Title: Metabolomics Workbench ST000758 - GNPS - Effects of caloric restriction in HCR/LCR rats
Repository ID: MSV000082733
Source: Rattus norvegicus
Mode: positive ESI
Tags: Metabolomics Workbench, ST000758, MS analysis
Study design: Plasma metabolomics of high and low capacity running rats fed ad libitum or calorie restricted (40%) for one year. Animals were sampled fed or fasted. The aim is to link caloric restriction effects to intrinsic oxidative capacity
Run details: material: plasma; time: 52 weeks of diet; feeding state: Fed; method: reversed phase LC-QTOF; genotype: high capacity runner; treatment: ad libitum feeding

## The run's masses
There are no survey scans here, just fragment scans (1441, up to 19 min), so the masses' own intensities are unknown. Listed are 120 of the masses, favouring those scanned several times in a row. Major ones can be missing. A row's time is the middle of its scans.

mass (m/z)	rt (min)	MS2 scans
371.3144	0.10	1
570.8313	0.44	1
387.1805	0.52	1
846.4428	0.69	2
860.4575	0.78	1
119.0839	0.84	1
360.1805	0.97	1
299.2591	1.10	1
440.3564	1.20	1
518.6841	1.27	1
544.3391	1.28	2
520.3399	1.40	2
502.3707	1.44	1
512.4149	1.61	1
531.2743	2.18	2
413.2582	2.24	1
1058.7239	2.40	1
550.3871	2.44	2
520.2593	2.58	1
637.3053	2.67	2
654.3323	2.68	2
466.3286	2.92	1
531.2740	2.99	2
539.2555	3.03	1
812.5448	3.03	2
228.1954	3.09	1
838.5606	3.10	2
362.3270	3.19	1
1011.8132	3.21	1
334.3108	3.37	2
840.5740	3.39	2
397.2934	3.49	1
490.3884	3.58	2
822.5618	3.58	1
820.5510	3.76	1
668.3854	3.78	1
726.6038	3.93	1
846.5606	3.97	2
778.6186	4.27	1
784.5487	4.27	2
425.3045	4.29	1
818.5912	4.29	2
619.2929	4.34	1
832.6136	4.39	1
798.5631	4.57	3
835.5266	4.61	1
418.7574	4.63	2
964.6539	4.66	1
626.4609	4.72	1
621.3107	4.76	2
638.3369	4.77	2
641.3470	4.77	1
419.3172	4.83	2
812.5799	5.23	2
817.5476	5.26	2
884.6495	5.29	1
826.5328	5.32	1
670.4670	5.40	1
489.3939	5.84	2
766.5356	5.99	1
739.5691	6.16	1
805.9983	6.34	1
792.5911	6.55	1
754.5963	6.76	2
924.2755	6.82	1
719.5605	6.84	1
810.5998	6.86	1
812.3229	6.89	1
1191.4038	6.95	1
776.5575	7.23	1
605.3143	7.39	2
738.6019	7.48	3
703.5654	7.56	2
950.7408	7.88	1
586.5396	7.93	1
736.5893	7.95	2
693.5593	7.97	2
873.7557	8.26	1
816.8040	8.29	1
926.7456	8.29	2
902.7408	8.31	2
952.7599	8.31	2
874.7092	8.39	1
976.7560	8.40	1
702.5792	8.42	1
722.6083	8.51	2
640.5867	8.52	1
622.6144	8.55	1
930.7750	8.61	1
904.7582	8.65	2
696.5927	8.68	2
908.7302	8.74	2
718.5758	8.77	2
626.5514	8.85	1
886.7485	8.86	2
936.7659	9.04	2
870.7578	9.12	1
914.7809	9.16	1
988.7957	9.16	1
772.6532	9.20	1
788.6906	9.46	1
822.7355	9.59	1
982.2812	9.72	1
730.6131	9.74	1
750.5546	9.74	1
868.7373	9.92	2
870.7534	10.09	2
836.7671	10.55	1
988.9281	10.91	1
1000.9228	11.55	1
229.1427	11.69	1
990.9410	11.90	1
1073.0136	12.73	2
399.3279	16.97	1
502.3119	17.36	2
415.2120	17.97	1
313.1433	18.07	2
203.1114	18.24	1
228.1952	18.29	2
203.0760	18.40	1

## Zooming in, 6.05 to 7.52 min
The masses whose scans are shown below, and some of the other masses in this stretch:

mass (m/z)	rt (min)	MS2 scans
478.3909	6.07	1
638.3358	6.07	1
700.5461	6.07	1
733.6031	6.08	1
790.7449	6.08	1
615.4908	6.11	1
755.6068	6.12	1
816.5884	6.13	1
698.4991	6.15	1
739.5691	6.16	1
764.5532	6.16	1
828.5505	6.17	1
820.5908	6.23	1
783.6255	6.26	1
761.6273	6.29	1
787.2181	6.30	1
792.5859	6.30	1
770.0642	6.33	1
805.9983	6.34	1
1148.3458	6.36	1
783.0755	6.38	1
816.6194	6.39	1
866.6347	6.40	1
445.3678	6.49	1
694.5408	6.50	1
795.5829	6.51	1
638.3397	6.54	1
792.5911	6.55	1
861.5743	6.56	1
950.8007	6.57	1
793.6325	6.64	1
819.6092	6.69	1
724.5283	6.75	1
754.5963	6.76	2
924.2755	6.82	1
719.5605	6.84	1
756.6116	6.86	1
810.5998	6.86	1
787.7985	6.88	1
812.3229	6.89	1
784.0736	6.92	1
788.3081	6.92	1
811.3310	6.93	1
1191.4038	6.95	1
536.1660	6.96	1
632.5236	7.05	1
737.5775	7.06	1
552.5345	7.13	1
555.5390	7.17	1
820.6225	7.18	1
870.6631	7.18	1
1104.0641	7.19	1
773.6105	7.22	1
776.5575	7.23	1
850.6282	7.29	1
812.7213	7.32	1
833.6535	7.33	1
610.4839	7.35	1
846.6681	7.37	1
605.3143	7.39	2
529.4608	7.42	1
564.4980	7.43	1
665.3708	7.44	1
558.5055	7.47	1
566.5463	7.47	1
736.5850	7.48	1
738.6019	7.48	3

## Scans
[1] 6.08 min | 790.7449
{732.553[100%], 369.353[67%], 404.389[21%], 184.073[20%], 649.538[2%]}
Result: Fragment formulas: 404.389 C27H50NO+, 369.353 C27H45+. Best ion formula, uncertain: C54H96NO2+.

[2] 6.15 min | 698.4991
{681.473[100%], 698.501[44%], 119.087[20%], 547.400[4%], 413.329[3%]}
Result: Mass differences fit NH3 to 681.473. Best ion formula, uncertain: C42H68NO7+.
Possible structures for C42H64O7 [M+NH4]+ (probability):
CCCCCCCCCCCCCCCCCC(=O)OCC(O)C1OC(c2ccc(C)c(C)c2)OC2COC(c3ccc(C)c(C)c3)OC21: 0.14
something else: 0.86

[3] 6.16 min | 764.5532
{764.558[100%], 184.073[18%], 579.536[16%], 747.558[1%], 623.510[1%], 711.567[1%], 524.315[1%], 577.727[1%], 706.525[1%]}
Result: Peaks explained: 579.536 C37H71O4+, 184.073 C5H15NO4P+. Ion C44H79NO7P+, likely [M+H]+ of C44H78NO7P; structure open. Class: Glycerophospholipids.

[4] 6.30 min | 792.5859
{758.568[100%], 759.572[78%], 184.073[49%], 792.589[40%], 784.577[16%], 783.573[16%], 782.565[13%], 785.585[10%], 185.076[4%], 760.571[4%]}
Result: Composition C46H83NO7P+; not identified further.

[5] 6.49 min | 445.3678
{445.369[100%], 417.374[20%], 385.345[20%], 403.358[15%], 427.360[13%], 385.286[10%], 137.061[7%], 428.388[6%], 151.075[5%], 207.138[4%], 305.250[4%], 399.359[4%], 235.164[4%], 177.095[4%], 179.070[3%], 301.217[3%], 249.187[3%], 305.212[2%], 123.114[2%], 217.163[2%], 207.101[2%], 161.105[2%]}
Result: Mass differences fit H2O to 427.360, CO to 417.374, C2H2O to 403.358. Assigned product ions: 427.360 C29H47O2+, 417.374 C28H49O2+, 403.358 C27H47O2+, 207.138 C13H19O2+, 151.075 C9H11O2+, 137.061 C8H9O2+. Best ion formula, uncertain: C29H49O3+.
Possible structures for C29H48O3 [M+H]+ (probability):
CC(=O)Oc1cc(C)c2c(c1)CCC(C)(CCCC(C)CCCC(C)CCCC(C)C)O2: 0.26
CC(=CCC1=C(C)C(=O)C2(C)OC2(C)C1=O)CCCC(C)CCCC(C)CCCC(C)C: 0.03
something else: 0.71

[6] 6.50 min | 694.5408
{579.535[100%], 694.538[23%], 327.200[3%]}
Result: Best ion formula, uncertain: C37H77NO8P+.

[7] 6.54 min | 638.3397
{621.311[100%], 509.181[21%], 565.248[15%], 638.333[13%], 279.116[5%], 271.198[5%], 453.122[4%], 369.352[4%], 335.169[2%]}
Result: Fragments: 621.311 C33H51O7P2+, 565.248 C29H43O7P2+, 453.122 C21H27O7P2+, 369.352 C27H45+. Best ion formula, uncertain: C33H54NO7P2+.
Possible structures for C33H50O7P2 [M+NH4]+ (probability):
CC(C)(C)c1ccc(OP2OCC3(CO2)COP(=O)(Oc2ccc(C(C)(C)C)cc2C(C)(C)C)OC3)c(C(C)(C)C)c1: 0.21
something else: 0.79

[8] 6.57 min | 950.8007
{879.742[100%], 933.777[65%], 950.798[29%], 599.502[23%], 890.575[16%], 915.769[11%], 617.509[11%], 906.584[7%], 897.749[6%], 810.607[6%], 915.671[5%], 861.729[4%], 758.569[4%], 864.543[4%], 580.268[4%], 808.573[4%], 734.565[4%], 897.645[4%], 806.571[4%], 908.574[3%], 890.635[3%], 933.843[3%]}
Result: Mass differences fit NH3 to 933.777, H2O + NH3 to 915.769. Formula: undetermined. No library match.

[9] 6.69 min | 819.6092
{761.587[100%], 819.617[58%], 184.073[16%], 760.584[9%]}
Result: Probably PC O-40:7, C48H84NO7P, as [M+H]+. What was isolated is the M+1 isotope of that ion.

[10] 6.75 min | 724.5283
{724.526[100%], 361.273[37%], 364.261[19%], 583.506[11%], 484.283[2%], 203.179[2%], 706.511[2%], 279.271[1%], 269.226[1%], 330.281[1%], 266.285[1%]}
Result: A weak lead: PE O-36:5, C41H74NO7P, [M+H]+.

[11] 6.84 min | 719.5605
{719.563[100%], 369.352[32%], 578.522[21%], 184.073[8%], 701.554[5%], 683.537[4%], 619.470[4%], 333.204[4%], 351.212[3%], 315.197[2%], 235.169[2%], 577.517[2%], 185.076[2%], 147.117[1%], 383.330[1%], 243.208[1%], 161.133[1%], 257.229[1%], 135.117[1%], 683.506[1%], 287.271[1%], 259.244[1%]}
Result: Mass differences fit H2O to 701.554. Assigned ions: 701.554 C47H73O4+, 577.517 C37H69O4+, 369.352 C27H45+, 351.212 C27H27+, 315.197 C20H27O3+, 235.169 C15H23O2+. Ion C47H75O5+, likely [M+H]+ of C47H74O5; structure open. Class: Steroids and steroid derivatives.

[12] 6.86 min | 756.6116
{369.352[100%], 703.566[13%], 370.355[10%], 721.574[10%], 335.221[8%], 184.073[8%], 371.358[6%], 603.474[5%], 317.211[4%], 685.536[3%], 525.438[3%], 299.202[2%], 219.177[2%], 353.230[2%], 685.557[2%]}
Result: [M+NH4]+ of C47H78O6; best candidate, uncertain: CCCCCC(O)C=CC1C(O)CC(O)C1CC(=O)CCCCC(=O)OC1CCC2(C)C(=CCC3C2CCC2(C)C(C(C)CCCC(C)C)CCC32)C1. Class: Steroids and steroid derivatives.
Possible structures for C47H78O6 [M+NH4]+ (probability):
CCCCCC(O)C=CC1C(O)CC(O)C1CC(=O)CCCCC(=O)OC1CCC2(C)C(=CCC3C2CCC2(C)C(C(C)CCCC(C)C)CCC32)C1: 0.55
CCCCCC(O)C=CC1OC(O)CC(O)C1CC=CCCCC(=O)OC1CCC2(C)C(=CCC3C2CCC2(C)C(C(C)CCCC(C)C)CCC32)C1: 0.25
something else: 0.20

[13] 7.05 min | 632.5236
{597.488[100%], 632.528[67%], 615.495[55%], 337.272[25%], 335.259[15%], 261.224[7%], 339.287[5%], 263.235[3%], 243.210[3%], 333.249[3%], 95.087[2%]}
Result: Mass differences fit H2O + NH3 to 597.488. Ion C39H70NO5+, likely [M+NH4]+ of C39H66O5; structure open. Class: Glycerolipids. A better scan would help confirm this.

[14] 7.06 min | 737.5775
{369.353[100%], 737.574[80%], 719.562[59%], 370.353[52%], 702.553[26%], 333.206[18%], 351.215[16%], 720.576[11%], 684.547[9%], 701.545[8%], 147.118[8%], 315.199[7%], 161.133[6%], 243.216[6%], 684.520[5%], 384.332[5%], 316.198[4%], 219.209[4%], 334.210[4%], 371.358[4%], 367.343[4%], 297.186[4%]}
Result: Low-mass fragments fit 161.133 C12H17+, 147.118 C11H15+. Formula: undetermined. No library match.

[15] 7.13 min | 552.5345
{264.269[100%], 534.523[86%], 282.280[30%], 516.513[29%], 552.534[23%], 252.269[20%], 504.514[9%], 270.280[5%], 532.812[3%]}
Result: Cer 18:1;O2/17:0, C35H69NO3, [M+H]+; ceramide by its class-specific fragments.

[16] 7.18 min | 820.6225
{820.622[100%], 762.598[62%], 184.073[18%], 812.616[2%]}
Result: Best ion formula, uncertain: C48H87NO7P+. A better scan would help confirm this.

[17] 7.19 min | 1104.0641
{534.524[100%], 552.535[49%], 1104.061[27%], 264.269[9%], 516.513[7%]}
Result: Comes out with scan 15, and the two masses fit one molecule, C35H69NO3, as [M+H]+ there and [2M+H]+ here. That would make the ion C70H139N2O6+.

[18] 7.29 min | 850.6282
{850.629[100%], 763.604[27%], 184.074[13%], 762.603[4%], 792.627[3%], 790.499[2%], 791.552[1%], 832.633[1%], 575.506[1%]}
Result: Best ion formula, uncertain: C49H89NO8P+. A better scan would help confirm this.

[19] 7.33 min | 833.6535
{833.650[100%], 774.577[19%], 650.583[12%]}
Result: Lipid SM 42:3;O2 (C47H91N2O6P, [M+Na]+); chains and positions are not fixed.

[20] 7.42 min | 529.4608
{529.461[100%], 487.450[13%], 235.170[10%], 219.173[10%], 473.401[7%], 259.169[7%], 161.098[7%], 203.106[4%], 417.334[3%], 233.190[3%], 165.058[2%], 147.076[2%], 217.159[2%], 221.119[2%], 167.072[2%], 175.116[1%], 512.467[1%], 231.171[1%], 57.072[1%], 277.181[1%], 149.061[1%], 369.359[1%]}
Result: Mass differences fit C2H2O to 487.450, C4H8 to 473.401. Best ion formula, uncertain: C35H61O3+. A better scan would help confirm this.

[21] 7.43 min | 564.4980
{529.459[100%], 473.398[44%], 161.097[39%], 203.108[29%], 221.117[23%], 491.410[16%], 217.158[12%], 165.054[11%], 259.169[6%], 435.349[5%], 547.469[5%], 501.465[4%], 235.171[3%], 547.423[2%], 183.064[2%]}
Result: Ion C35H66NO4+, likely [M+NH4]+ of C35H62O4; structure open.

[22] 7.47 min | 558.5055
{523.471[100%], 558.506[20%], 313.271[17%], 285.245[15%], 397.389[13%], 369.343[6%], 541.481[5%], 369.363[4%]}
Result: Mass differences fit H2O + NH3 to 523.471. Best ion formula, uncertain: C33H68NO5+.

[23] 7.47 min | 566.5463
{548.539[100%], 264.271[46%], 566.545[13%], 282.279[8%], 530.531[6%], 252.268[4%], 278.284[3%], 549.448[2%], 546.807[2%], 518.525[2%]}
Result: Mass differences fit H2O to 548.539. A weak lead: Cer 36:1;O2, C36H71NO3, [M+H]+.

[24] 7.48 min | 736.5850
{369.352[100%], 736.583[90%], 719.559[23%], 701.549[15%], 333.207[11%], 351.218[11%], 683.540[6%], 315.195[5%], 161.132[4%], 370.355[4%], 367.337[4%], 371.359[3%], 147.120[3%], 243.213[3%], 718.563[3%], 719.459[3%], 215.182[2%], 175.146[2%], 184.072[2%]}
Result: Mass differences fit NH3 to 719.559, H2O + NH3 to 701.549. Formula: undetermined. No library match.

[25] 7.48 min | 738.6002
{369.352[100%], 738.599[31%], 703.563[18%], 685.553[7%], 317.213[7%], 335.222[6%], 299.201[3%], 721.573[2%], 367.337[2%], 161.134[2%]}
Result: Mass differences fit H2O + NH3 to 703.563. Assigned product ions: 685.553 C47H73O3+, 369.352 C27H45+, 317.213 C20H29O3+. [M+NH4]+ of C47H76O5; a weak lead is CCCCCC(O)C=CC1C(O)CC(=O)C1CC=CCCCC(=O)OC1CCC2(C)C(=CCC3C2CCC2(C)C(C(C)CCCC(C)C)CCC32)C1 or something close to it. Class: Steroids and steroid derivatives.
Possible structures for C47H76O5 [M+NH4]+ (probability):
CCCCCC(O)C=CC1C(O)CC(=O)C1CC=CCCCC(=O)OC1CCC2(C)C(=CCC3C2CCC2(C)C(C(C)CCCC(C)C)CCC32)C1: 0.30
something else: 0.70

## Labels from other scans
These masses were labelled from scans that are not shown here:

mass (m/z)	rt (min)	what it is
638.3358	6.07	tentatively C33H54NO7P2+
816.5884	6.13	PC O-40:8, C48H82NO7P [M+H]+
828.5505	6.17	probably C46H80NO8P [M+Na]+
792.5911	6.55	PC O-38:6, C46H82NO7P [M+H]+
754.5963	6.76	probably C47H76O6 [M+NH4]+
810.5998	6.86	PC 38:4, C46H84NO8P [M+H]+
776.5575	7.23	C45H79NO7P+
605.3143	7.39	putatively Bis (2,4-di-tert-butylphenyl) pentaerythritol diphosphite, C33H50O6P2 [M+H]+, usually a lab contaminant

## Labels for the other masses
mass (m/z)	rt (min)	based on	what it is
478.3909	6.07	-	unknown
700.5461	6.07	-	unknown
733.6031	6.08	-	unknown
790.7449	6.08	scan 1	tentatively C54H96NO2+
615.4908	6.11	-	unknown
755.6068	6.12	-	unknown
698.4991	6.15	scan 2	tentatively C42H68NO7+
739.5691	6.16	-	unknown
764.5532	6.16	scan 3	probably C44H78NO7P [M+H]+
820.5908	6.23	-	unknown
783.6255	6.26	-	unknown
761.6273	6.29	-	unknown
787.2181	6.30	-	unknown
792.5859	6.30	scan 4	probably C46H83NO7P+
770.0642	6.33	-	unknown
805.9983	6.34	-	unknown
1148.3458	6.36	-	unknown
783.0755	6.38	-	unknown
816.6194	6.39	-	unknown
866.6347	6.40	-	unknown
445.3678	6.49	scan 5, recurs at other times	tentatively C29H49O3+ (perhaps background, or a peak's tail)
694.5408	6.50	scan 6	tentatively C37H77NO8P+
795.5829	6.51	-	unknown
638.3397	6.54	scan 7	tentatively C33H54NO7P2+
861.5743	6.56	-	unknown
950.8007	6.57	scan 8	unknown
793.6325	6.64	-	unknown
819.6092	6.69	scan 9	perhaps an isotope peak of C48H85NO7P+
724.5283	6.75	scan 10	tentatively PE O-36:5, C41H74NO7P [M+H]+
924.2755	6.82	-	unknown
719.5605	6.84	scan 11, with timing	probably [M+H-H2O]+ of the molecule that gives 754.5963 (C47H76O6)
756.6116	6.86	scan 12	tentatively CCCCCC(O)C=CC1C(O)CC(O)C1CC(=O)CCCCC(=O)OC1CCC2(C)C(=CCC3C2CCC2(C)C(C(C)CCCC(C)C)CCC32)C1, C47H78O6 [M+NH4]+
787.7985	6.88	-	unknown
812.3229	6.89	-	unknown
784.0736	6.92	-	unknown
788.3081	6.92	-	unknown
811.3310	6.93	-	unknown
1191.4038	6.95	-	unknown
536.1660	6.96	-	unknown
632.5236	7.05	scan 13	probably C39H66O5 [M+NH4]+
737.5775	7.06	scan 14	unknown
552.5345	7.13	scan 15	Cer 18:1;O2/17:0, C35H69NO3 [M+H]+
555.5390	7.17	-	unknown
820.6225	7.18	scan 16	tentatively C48H87NO7P+
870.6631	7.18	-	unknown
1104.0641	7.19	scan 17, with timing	probably [2M+H]+ of the molecule that gives 552.5345 (Cer 18:1;O2/17:0)
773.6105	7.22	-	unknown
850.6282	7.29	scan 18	tentatively C49H89NO8P+
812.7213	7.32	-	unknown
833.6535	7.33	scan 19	SM 42:3;O2, C47H91N2O6P [M+Na]+
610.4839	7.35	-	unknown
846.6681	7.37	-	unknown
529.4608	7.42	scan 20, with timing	probably [M+H-H2O]+ of the molecule that gives 564.4980 (C35H62O4)
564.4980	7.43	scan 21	probably C35H62O4 [M+NH4]+
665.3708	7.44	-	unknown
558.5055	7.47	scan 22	tentatively C33H68NO5+
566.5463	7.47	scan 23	tentatively Cer 36:1;O2, C36H71NO3 [M+H]+
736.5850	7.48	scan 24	unknown
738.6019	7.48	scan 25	tentatively CCCCCC(O)C=CC1C(O)CC(=O)C1CC=CCCCC(=O)OC1CCC2(C)C(=CCC3C2CCC2(C)C(C(C)CCCC(C)C)CCC32)C1 or an isomer, C47H76O5 [M+NH4]+

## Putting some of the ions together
- At 6.76 min, 2 masses probably come from one molecule, C47H76O6: 754.5963 [M+NH4]+ and 719.5605 [M+H-H2O]+.
- At 7.13 min, 2 masses probably come from one molecule, Cer 18:1;O2/17:0 (C35H69NO3): 552.5345 [M+H]+ and 1104.0641 [2M+H]+.
- At 7.43 min, 2 masses probably come from one molecule, C35H62O4: 564.4980 [M+NH4]+ and 529.4608 [M+H-H2O]+.